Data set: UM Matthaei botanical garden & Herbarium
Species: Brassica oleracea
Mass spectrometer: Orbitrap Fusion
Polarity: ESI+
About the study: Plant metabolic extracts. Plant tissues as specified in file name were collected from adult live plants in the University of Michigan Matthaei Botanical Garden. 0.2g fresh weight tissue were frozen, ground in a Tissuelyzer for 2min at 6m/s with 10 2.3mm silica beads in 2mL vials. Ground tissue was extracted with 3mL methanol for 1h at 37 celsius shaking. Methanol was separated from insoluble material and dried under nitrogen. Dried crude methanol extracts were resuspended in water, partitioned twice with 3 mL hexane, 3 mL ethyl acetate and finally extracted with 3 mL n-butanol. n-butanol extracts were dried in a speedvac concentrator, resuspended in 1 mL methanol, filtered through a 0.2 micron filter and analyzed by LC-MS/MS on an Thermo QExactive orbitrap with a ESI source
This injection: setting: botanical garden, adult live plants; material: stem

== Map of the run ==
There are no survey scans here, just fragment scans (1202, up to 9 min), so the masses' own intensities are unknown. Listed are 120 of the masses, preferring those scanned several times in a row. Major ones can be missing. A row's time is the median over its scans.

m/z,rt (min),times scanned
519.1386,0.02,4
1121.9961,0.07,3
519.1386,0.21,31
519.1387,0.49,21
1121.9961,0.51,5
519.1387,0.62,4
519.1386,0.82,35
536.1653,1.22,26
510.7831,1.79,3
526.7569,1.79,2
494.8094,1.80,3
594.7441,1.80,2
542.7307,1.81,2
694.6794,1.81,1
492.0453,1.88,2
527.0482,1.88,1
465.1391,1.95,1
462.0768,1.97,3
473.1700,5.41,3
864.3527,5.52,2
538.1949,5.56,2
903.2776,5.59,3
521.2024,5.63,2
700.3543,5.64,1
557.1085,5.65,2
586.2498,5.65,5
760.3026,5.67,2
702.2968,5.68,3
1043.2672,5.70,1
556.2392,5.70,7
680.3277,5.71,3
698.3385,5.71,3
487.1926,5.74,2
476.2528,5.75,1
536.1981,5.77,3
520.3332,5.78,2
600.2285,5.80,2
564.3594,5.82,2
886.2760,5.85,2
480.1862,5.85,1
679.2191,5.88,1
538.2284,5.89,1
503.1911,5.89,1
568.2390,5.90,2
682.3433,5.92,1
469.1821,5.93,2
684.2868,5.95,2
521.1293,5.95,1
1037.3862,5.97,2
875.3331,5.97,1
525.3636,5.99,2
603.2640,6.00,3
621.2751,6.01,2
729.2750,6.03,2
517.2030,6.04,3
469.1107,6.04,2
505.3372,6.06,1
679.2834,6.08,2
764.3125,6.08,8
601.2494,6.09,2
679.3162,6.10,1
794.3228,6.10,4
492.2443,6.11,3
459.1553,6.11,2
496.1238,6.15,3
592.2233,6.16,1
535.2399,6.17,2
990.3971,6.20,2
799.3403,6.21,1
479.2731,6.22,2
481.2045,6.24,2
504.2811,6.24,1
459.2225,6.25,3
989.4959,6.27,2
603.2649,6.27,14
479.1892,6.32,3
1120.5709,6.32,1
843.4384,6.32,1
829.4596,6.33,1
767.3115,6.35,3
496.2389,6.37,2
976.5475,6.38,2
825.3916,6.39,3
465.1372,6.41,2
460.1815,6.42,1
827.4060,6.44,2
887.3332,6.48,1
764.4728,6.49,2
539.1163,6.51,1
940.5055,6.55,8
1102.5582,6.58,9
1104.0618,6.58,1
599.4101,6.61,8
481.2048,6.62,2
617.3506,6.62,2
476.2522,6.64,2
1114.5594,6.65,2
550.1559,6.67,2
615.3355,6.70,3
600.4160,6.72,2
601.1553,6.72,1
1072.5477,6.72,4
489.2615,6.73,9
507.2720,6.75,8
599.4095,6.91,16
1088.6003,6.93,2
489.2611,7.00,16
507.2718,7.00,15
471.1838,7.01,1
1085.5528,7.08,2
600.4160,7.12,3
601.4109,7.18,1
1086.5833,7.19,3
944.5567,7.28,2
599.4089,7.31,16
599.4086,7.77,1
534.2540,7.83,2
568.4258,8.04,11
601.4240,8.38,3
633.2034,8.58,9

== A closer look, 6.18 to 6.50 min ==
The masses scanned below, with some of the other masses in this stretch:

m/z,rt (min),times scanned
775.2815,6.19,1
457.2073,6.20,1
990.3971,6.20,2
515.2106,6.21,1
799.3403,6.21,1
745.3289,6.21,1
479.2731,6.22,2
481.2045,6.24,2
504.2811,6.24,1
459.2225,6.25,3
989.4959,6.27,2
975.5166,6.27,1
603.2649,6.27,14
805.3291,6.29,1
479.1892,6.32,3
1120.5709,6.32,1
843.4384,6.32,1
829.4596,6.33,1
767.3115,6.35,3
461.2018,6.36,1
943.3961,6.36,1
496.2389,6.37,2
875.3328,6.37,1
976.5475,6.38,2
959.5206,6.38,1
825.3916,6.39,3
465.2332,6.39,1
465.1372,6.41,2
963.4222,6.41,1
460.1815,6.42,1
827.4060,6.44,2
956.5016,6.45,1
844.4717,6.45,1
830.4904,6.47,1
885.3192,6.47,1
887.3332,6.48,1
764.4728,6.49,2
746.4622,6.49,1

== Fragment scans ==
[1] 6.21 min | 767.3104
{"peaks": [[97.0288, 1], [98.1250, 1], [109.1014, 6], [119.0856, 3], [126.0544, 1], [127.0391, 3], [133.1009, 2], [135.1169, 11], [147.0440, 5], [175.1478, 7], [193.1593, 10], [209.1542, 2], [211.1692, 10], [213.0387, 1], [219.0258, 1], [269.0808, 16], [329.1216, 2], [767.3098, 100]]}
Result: Best ion formula, uncertain: C35H52NaO17+. Another ion of the same compound would help confirm this. (p = 0.79).
Annotated peaks:
- 767.3098 = C35H52NaO17+ (precursor)
- 329.1216 = C13H22NaO8+
- 269.0808 = C16H13O4+
- 219.0258 = C9H8NaO5+
- 213.0387 = C9H9O6+
- 211.1692 = C13H23O2+
- 209.1542 = C13H21O2+
- 193.1593 = C13H21O+
- 175.1478 = C13H19+
- 147.0440 = C9H7O2+
- 135.1169 = C10H15+
- 133.1009 = C10H13+
- 127.0391 = C6H7O3+
- 119.0856 = C9H11+
- 109.1014 = C8H13+
- 97.0288 = C5H5O2+

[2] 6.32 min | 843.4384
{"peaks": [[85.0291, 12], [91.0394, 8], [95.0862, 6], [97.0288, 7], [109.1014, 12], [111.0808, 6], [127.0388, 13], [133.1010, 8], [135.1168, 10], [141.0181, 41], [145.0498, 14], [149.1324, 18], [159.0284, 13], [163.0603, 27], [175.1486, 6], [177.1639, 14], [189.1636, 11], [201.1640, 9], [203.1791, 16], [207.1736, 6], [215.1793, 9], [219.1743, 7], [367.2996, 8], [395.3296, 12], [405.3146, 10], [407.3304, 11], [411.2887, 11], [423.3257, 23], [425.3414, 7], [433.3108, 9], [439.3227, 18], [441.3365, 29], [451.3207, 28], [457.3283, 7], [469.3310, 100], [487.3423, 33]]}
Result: C42H67O17+; most likely C42H66O17 as [M+H]+. No structure assigned. (p = 0.92).
Annotated peaks:
- 487.3423 = C30H47O5+
- 469.3310 = C30H45O4+
- 451.3207 = C30H43O3+
- 441.3365 = C29H45O3+
- 433.3108 = C30H41O2+
- 425.3414 = C29H45O2+
- 423.3257 = C29H43O2+
- 411.2887 = C27H39O3+
- 407.3304 = C29H43O+
- 405.3146 = C29H41O+
- 367.2996 = C26H39O+
- 219.1743 = C15H23O+
- 215.1793 = C16H23+
- 207.1736 = C14H23O+
- 203.1791 = C15H23+
- 201.1640 = C15H21+
- 189.1636 = C14H21+
- 177.1639 = C13H21+
- 175.1486 = C13H19+
- 163.0603 = C6H11O5+
- 159.0284 = C6H7O5+
- 149.1324 = C11H17+
- 145.0498 = C6H9O4+
- 141.0181 = C6H5O4+
- 135.1168 = C10H15+
- 133.1010 = C10H13+
- 127.0388 = C6H7O3+
- 111.0808 = C7H11O+
- 109.1014 = C8H13+
- 97.0288 = C5H5O2+
- 95.0862 = C7H11+
- 91.0394 = C3H7O3+
- 85.0291 = C4H5O2+

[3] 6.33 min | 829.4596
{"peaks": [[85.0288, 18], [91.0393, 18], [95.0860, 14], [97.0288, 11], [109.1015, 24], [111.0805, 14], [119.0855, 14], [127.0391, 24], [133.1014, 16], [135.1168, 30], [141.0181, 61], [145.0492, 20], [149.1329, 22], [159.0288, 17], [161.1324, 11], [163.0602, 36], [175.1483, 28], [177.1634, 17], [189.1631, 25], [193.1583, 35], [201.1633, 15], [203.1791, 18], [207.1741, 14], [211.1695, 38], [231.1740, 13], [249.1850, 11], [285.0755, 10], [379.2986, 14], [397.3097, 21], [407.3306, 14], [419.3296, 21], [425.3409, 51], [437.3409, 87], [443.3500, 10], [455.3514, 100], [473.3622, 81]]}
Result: [M+H]+ of C42H68O16; a weak lead is CC1(CO)CC2C3=CCC4C5(C)CCC(OC6OC(C(=O)O)C(O)C(O)C6OC6OC(CO)C(O)C(O)C6O)C(C)(CO)C5CCC4(C)C3(C)CCC2(C)C(O)C1O or something close to it. (p = 0.50).
Annotated peaks:
- 473.3622 = C30H49O4+
- 455.3514 = C30H47O3+
- 437.3409 = C30H45O2+
- 425.3409 = C29H45O2+
- 419.3296 = C30H43O+
- 407.3306 = C29H43O+
- 397.3097 = C27H41O2+
- 379.2986 = C27H39O+
- 285.0755 = C16H13O5+
- 249.1850 = C16H25O2+
- 231.1740 = C16H23O+
- 211.1695 = C13H23O2+
- 207.1741 = C14H23O+
- 203.1791 = C15H23+
- 201.1633 = C15H21+
- 193.1583 = C13H21O+
- 189.1631 = C14H21+
- 177.1634 = C13H21+
- 175.1483 = C13H19+
- 163.0602 = C6H11O5+
- 161.1324 = C12H17+
- 159.0288 = C6H7O5+
- 149.1329 = C11H17+
- 145.0492 = C6H9O4+
- 141.0181 = C6H5O4+
- 135.1168 = C10H15+
- 133.1014 = C10H13+
- 127.0391 = C6H7O3+
- 119.0855 = C9H11+
- 111.0805 = C7H11O+
- 109.1015 = C8H13+
- 97.0288 = C5H5O2+
- 95.0860 = C7H11+
- 91.0393 = C3H7O3+
- 85.0288 = C4H5O2+

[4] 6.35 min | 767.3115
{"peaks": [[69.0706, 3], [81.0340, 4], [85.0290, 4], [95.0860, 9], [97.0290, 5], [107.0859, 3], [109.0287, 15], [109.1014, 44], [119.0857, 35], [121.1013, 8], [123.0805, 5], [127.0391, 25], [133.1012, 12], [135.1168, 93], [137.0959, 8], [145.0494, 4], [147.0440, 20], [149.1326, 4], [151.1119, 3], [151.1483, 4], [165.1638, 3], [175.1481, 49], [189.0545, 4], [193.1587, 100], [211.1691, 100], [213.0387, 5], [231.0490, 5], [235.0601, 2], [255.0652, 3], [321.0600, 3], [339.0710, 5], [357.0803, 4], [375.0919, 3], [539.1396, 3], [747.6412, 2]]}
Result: Low-mass fragments fit 137.0959 C9H13O+, 135.1168 C10H15+, 133.1012 C10H13+, 127.0391 C6H7O3+, 123.0805 C8H11O+, 121.1013 C9H13+, 119.0857 C9H11+, 109.1014 C8H13+, 109.0287 C6H5O2+, 95.0860 C7H11+.

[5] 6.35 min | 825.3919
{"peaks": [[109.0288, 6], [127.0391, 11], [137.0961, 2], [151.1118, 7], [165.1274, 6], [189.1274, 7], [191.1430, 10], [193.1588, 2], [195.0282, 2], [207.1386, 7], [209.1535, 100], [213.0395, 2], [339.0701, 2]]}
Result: Low-mass fragments fit 165.1274 C11H17O+, 151.1118 C10H15O+, 127.0391 C6H7O3+, 109.0288 C6H5O2+.

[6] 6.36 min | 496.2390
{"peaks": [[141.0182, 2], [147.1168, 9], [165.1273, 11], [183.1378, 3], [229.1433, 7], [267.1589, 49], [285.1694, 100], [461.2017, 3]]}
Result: C21H38NO12+; most likely C21H34O12 as [M+NH4]+. No structure assigned. (p = 0.94).
Annotated peaks:
- 285.1694 = C15H25O5+
- 267.1589 = C15H23O4+
- 229.1433 = C12H21O4+
- 165.1273 = C11H17O+
- 147.1168 = C11H15+

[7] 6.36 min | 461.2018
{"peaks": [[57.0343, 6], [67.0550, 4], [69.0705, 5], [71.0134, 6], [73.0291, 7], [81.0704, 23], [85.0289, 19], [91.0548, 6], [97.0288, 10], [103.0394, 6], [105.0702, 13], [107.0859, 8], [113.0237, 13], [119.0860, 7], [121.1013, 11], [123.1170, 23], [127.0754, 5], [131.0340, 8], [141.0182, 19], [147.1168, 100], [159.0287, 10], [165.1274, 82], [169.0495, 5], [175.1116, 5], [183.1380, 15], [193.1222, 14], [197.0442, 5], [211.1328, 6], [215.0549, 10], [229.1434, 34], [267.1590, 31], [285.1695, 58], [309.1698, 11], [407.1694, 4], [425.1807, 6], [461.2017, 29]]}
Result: Elutes with scan 6, and together they fit one molecule, C21H34O12, as [M+NH4]+ there and [M+H-H2O]+ here. The ion is then C21H33O11+.
Annotated peaks:
- 461.2017 = C21H33O11+ (precursor)
- 425.1807 = C21H29O9+ (loss of 2 H2O)
- 407.1694 = C21H27O8+ (loss of 3 H2O)
- 309.1698 = C17H25O5+
- 285.1695 = C15H25O5+
- 267.1590 = C15H23O4+
- 229.1434 = C12H21O4+
- 215.0549 = C9H11O6+
- 211.1328 = C12H19O3+
- 197.0442 = C9H9O5+
- 193.1222 = C12H17O2+
- 183.1380 = C11H19O2+
- 175.1116 = C12H15O+
- 169.0495 = C8H9O4+
- 165.1274 = C11H17O+
- 159.0287 = C6H7O5+
- 147.1168 = C11H15+
- 141.0182 = C6H5O4+
- 131.0340 = C5H7O4+
- 127.0754 = C7H11O2+
- 123.1170 = C9H15+
- 121.1013 = C9H13+
- 119.0860 = C9H11+
- 113.0237 = C5H5O3+
- 107.0859 = C8H11+
- 105.0702 = C8H9+
- 103.0394 = C4H7O3+
- 97.0288 = C5H5O2+
- 91.0548 = C7H7+
- 85.0289 = C4H5O2+
- 81.0704 = C6H9+
- 73.0291 = C3H5O2+
- 71.0134 = C3H3O2+
- 69.0705 = C5H9+
- 67.0550 = C5H7+
- 57.0343 = C3H5O+

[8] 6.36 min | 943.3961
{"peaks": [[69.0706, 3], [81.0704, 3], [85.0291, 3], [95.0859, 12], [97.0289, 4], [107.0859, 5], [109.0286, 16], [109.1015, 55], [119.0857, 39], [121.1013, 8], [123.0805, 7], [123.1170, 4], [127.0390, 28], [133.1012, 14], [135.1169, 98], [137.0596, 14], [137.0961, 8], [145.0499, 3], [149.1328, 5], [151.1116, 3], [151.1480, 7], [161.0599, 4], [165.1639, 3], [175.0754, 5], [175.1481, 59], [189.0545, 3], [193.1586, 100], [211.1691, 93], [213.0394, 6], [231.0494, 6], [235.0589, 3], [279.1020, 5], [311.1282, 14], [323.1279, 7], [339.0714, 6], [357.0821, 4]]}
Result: Low-mass fragments fit 151.1480 C11H19+, 149.1328 C11H17+, 137.0961 C9H13O+, 135.1169 C10H15+, 133.1012 C10H13+, 127.0390 C6H7O3+, 123.0805 C8H11O+, 121.1013 C9H13+, 119.0857 C9H11+, 109.1015 C8H13+, 109.0286 C6H5O2+, 107.0859 C8H11+, 95.0859 C7H11+.

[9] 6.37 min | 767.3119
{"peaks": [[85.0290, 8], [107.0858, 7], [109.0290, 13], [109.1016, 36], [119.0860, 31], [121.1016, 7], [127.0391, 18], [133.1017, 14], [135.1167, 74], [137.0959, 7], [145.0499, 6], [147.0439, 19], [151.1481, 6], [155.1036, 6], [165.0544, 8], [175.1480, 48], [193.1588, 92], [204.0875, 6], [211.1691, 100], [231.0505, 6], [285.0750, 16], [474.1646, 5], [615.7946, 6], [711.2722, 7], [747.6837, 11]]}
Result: Low-mass fragments fit 151.1481 C11H19+, 145.0499 C6H9O4+, 137.0959 C9H13O+, 135.1167 C10H15+, 133.1017 C10H13+, 127.0391 C6H7O3+, 121.1016 C9H13+, 119.0860 C9H11+, 109.1016 C8H13+, 109.0290 C6H5O2+, 107.0858 C8H11+, 85.0290 C4H5O2+.

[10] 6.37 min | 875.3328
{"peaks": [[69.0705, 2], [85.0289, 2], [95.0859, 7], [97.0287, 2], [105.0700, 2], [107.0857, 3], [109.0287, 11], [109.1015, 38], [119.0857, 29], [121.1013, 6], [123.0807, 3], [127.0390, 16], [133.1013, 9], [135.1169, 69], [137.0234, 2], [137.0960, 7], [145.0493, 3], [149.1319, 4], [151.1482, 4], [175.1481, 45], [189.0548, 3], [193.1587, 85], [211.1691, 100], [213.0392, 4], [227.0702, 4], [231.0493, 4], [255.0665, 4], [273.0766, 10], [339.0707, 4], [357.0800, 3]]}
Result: Low-mass fragments fit 137.0960 C9H13O+, 135.1169 C10H15+, 133.1013 C10H13+, 127.0390 C6H7O3+, 121.1013 C9H13+, 119.0857 C9H11+, 109.1015 C8H13+, 109.0287 C6H5O2+, 95.0859 C7H11+.

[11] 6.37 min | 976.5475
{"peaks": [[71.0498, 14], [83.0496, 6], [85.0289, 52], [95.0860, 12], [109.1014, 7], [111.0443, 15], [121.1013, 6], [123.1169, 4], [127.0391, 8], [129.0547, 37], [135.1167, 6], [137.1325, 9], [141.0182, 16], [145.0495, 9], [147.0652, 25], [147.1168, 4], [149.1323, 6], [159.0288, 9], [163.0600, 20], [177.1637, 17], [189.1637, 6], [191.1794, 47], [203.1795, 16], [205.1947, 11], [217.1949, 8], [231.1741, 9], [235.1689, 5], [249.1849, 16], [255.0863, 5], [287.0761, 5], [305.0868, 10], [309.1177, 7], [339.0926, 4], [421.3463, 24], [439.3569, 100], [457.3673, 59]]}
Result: [M+NH4]+ of C48H78O19; a weak lead is CC1OC(OC2C(OC3C(OC4CCC5(C)C(CCC6(C)C5CC=C5C7CC(C)(CO)C(O)C(O)C7(C)CCC56C)C4(C)C)OC(C(=O)O)C(O)C3O)OC(CO)C(O)C2O)C(O)C(O)C1O or something close to it. (p = 0.51).
Annotated peaks:
- 457.3673 = C30H49O3+
- 439.3569 = C30H47O2+
- 421.3463 = C30H45O+
- 339.0926 = C12H19O11+
- 309.1177 = C12H21O9+
- 305.0868 = C12H17O9+
- 287.0761 = C12H15O8+
- 255.0863 = C12H15O6+
- 249.1849 = C16H25O2+
- 235.1689 = C15H23O2+
- 231.1741 = C16H23O+
- 217.1949 = C16H25+
- 205.1947 = C15H25+
- 203.1795 = C15H23+
- 191.1794 = C14H23+
- 189.1637 = C14H21+
- 177.1637 = C13H21+
- 163.0600 = C6H11O5+
- 159.0288 = C6H7O5+
- 149.1323 = C11H17+
- 147.1168 = C11H15+
- 147.0652 = C6H11O4+
- 145.0495 = C6H9O4+
- 141.0182 = C6H5O4+
- 137.1325 = C10H17+
- 135.1167 = C10H15+
- 129.0547 = C6H9O3+
- 127.0391 = C6H7O3+
- 123.1169 = C9H15+
- 121.1013 = C9H13+
- 111.0443 = C6H7O2+
- 109.1014 = C8H13+
- 95.0860 = C7H11+
- 85.0289 = C4H5O2+
- 83.0496 = C5H7O+
- 71.0498 = C4H7O+

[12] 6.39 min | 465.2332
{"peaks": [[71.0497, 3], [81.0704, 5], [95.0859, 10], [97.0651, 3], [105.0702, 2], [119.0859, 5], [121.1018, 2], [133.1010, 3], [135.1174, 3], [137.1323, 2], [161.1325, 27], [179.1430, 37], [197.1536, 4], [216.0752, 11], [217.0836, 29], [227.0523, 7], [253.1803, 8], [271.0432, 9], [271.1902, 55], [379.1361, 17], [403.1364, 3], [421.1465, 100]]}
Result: Best ion formula, uncertain: C21H37O11+.

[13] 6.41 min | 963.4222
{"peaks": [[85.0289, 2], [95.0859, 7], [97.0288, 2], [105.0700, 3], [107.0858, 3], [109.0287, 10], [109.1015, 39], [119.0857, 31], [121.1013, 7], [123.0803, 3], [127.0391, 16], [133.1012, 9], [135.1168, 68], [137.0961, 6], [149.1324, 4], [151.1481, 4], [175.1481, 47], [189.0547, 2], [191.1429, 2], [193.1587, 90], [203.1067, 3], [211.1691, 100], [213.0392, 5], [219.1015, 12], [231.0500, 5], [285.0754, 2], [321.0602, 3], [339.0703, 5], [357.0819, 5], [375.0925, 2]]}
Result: Low-mass fragments fit 137.0961 C9H13O+, 135.1168 C10H15+, 133.1012 C10H13+, 127.0391 C6H7O3+, 121.1013 C9H13+, 119.0857 C9H11+, 109.1015 C8H13+, 109.0287 C6H5O2+, 95.0859 C7H11+.

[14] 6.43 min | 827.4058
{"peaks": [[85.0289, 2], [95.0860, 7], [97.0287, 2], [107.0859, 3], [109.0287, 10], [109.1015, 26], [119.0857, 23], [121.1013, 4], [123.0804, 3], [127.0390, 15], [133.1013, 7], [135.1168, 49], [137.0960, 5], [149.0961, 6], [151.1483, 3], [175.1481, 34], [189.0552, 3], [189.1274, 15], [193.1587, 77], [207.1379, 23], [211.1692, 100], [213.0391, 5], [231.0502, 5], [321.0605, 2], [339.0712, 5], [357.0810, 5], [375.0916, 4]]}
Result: Best ion formula, uncertain: C39H64NaO17+. Another ion of the same compound would help confirm this. (p = 0.50).
Annotated peaks:
- 357.0810 = C15H17O10+
- 339.0712 = C15H15O9+
- 231.0502 = C9H11O7+
- 213.0391 = C9H9O6+
- 211.1692 = C13H23O2+
- 207.1379 = C13H19O2+
- 193.1587 = C13H21O+
- 189.1274 = C13H17O+
- 175.1481 = C13H19+
- 149.0961 = C10H13O+
- 137.0960 = C9H13O+
- 135.1168 = C10H15+
- 133.1013 = C10H13+
- 127.0390 = C6H7O3+
- 119.0857 = C9H11+
- 109.1015 = C8H13+
- 109.0287 = C6H5O2+
- 95.0860 = C7H11+

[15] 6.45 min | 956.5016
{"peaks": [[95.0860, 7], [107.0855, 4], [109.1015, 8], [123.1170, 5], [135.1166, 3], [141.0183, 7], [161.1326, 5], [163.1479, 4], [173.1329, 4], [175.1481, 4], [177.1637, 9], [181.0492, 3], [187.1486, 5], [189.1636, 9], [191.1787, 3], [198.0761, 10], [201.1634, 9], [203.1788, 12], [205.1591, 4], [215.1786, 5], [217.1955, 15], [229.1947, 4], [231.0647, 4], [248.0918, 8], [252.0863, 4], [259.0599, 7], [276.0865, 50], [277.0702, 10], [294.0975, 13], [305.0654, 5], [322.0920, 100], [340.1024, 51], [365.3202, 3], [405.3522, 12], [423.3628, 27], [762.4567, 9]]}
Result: Low-mass fragments fit 141.0183 C6H5O4+, 123.1170 C9H15+, 109.1015 C8H13+, 95.0860 C7H11+.

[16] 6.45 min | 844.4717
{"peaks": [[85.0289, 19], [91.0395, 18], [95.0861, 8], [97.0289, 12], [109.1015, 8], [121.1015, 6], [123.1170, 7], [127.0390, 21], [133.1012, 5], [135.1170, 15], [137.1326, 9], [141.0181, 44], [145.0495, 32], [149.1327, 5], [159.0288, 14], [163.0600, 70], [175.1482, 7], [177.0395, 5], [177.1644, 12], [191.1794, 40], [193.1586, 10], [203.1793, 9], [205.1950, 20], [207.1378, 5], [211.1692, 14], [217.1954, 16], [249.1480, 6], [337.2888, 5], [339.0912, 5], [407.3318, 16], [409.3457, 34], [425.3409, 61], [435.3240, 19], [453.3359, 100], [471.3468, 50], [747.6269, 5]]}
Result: C42H70NO16+; most likely C42H66O16 as [M+NH4]+. No structure assigned. (p = 0.94).
Annotated peaks:
- 471.3468 = C30H47O4+
- 453.3359 = C30H45O3+
- 425.3409 = C29H45O2+
- 409.3457 = C29H45O+
- 407.3318 = C29H43O+
- 337.2888 = C25H37+
- 249.1480 = C15H21O3+
- 217.1954 = C16H25+
- 211.1692 = C13H23O2+
- 207.1378 = C13H19O2+
- 205.1950 = C15H25+
- 203.1793 = C15H23+
- 193.1586 = C13H21O+
- 191.1794 = C14H23+
- 177.1644 = C13H21+
- 177.0395 = C6H9O6+
- 175.1482 = C13H19+
- 163.0600 = C6H11O5+
- 159.0288 = C6H7O5+
- 149.1327 = C11H17+
- 145.0495 = C6H9O4+
- 141.0181 = C6H5O4+
- 137.1326 = C10H17+
- 135.1170 = C10H15+
- 133.1012 = C10H13+
- 127.0390 = C6H7O3+
- 123.1170 = C9H15+
- 121.1015 = C9H13+
- 109.1015 = C8H13+
- 97.0289 = C5H5O2+
- 95.0861 = C7H11+
- 91.0395 = C3H7O3+
- 85.0289 = C4H5O2+

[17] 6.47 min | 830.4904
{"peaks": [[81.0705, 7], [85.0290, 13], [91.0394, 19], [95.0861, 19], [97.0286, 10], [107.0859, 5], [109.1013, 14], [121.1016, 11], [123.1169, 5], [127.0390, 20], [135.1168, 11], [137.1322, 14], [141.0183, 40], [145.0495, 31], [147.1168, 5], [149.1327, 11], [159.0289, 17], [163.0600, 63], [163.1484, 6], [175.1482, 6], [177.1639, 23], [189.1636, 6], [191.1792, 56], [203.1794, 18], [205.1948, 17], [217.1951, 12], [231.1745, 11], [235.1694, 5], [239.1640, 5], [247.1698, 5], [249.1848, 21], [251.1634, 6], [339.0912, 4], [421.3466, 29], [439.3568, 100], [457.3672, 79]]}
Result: C42H72NO15+; most likely C42H68O15 as [M+NH4]+. No structure assigned. (p = 0.90). Likely class: Prenol lipids.
Possible structures for C42H68O15 [M+NH4]+ (probability):
- CC1(CO)CCC2(CO)C(O)CC3(C)C(=CCC4C5(C)CCC(OC6OC(C(=O)O)C(O)C(OC7OC(CO)C(O)C(O)C7O)C6O)C(C)(C)C5CCC43C)C2C1 (0.29)
- CC1(C)CCC2(C(O)OC3OC(CO)C(O)C(O)C3O)CCC3(C)C(=CCC4C5(C)CC(O)C(OC6OC(C(=O)O)C(O)C(O)C6O)C(C)(C)C5CCC43C)C2C1 (0.06)
- something else (0.65)
Annotated peaks:
- 457.3672 = C30H49O3+
- 439.3568 = C30H47O2+
- 421.3466 = C30H45O+
- 339.0912 = C12H19O11+
- 251.1634 = C15H23O3+
- 249.1848 = C16H25O2+
- 247.1698 = C16H23O2+
- 239.1640 = C14H23O3+
- 235.1694 = C15H23O2+
- 231.1745 = C16H23O+
- 217.1951 = C16H25+
- 205.1948 = C15H25+
- 203.1794 = C15H23+
- 191.1792 = C14H23+
- 189.1636 = C14H21+
- 177.1639 = C13H21+
- 175.1482 = C13H19+
- 163.1484 = C12H19+
- 163.0600 = C6H11O5+
- 159.0289 = C6H7O5+
- 149.1327 = C11H17+
- 147.1168 = C11H15+
- 145.0495 = C6H9O4+
- 141.0183 = C6H5O4+
- 137.1322 = C10H17+
- 135.1168 = C10H15+
- 127.0390 = C6H7O3+
- 123.1169 = C9H15+
- 121.1016 = C9H13+
- 109.1013 = C8H13+
- 107.0859 = C8H11+
- 97.0286 = C5H5O2+
- 95.0861 = C7H11+
- 91.0394 = C3H7O3+
- 85.0290 = C4H5O2+
- 81.0705 = C6H9+

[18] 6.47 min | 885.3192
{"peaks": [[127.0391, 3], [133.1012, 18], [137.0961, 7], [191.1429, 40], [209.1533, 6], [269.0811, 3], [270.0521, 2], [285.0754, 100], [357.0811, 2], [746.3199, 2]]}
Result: Low-mass fragments fit 137.0961 C9H13O+, 133.1012 C10H13+.

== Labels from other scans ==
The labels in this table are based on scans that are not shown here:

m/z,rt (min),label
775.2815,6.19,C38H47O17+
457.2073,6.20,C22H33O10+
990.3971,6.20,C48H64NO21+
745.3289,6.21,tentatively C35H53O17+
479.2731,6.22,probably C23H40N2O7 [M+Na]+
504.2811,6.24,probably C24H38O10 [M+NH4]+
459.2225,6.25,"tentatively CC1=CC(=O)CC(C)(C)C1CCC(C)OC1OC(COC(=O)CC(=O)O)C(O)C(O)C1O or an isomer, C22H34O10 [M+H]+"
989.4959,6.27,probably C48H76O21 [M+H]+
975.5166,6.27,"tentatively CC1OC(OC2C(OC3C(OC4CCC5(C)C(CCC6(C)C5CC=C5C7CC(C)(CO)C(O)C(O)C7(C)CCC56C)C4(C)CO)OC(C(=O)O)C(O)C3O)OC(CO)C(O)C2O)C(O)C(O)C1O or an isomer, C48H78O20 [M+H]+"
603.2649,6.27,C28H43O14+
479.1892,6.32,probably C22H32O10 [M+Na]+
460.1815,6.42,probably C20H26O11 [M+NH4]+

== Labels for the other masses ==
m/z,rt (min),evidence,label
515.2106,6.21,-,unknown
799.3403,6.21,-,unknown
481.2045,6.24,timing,probably [M+Na]+ of the molecule that gives 459.2225 (C22H34O10)
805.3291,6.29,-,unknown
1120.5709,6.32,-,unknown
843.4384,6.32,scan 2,probably C42H66O17 [M+H]+
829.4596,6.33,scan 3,"tentatively CC1(CO)CC2C3=CCC4C5(C)CCC(OC6OC(C(=O)O)C(O)C(O)C6OC6OC(CO)C(O)C(O)C6O)C(C)(CO)C5CCC4(C)C3(C)CCC2(C)C(O)C1O or an isomer, C42H68O16 [M+H]+"
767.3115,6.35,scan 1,tentatively C35H52NaO17+
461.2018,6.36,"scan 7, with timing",probably [M+H-H2O]+ of the molecule that gives 496.2389 (C21H34O12)
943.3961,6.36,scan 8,unknown
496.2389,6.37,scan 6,probably C21H34O12 [M+NH4]+
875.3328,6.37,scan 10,unknown
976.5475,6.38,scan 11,"tentatively CC1OC(OC2C(OC3C(OC4CCC5(C)C(CCC6(C)C5CC=C5C7CC(C)(CO)C(O)C(O)C7(C)CCC56C)C4(C)C)OC(C(=O)O)C(O)C3O)OC(CO)C(O)C2O)C(O)C(O)C1O or an isomer, C48H78O19 [M+NH4]+"
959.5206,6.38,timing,probably [M+H]+ of the molecule that gives 976.5475 (C48H78O19)
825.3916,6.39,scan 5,unknown
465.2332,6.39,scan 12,tentatively C21H37O11+
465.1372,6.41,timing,probably [M+Na]+ of the molecule that gives 460.1815 (C20H26O11)
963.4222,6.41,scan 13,unknown
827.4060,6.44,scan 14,tentatively C39H64NaO17+
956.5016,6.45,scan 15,unknown
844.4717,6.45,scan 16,probably C42H66O16 [M+NH4]+
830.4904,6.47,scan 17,probably C42H68O15 [M+NH4]+
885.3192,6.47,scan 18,unknown
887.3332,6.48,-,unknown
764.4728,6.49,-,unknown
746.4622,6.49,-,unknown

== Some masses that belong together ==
- At 6.25 min, 2 masses probably come from one molecule, tentatively CC1=CC(=O)CC(C)(C)C1CCC(C)OC1OC(COC(=O)CC(=O)O)C(O)C(O)C1O or an isomer (C22H34O10): 459.2225 [M+H]+ and 481.2045 [M+Na]+.
- At 6.37 min, 2 masses probably come from one molecule, C21H34O12: 496.2389 [M+NH4]+ and 461.2018 [M+H-H2O]+.
- At 6.38 min, 2 masses probably come from one molecule, tentatively CC1OC(OC2C(OC3C(OC4CCC5(C)C(CCC6(C)C5CC=C5C7CC(C)(CO)C(O)C(O)C7(C)CCC56C)C4(C)C)OC(C(=O)O)C(O)C3O)OC(CO)C(O)C2O)C(O)C(O)C1O or an isomer (C48H78O19): 976.5475 [M+NH4]+ and 959.5206 [M+H]+.
- At 6.42 min, 2 masses probably come from one molecule, C20H26O11: 460.1815 [M+NH4]+ and 465.1372 [M+Na]+.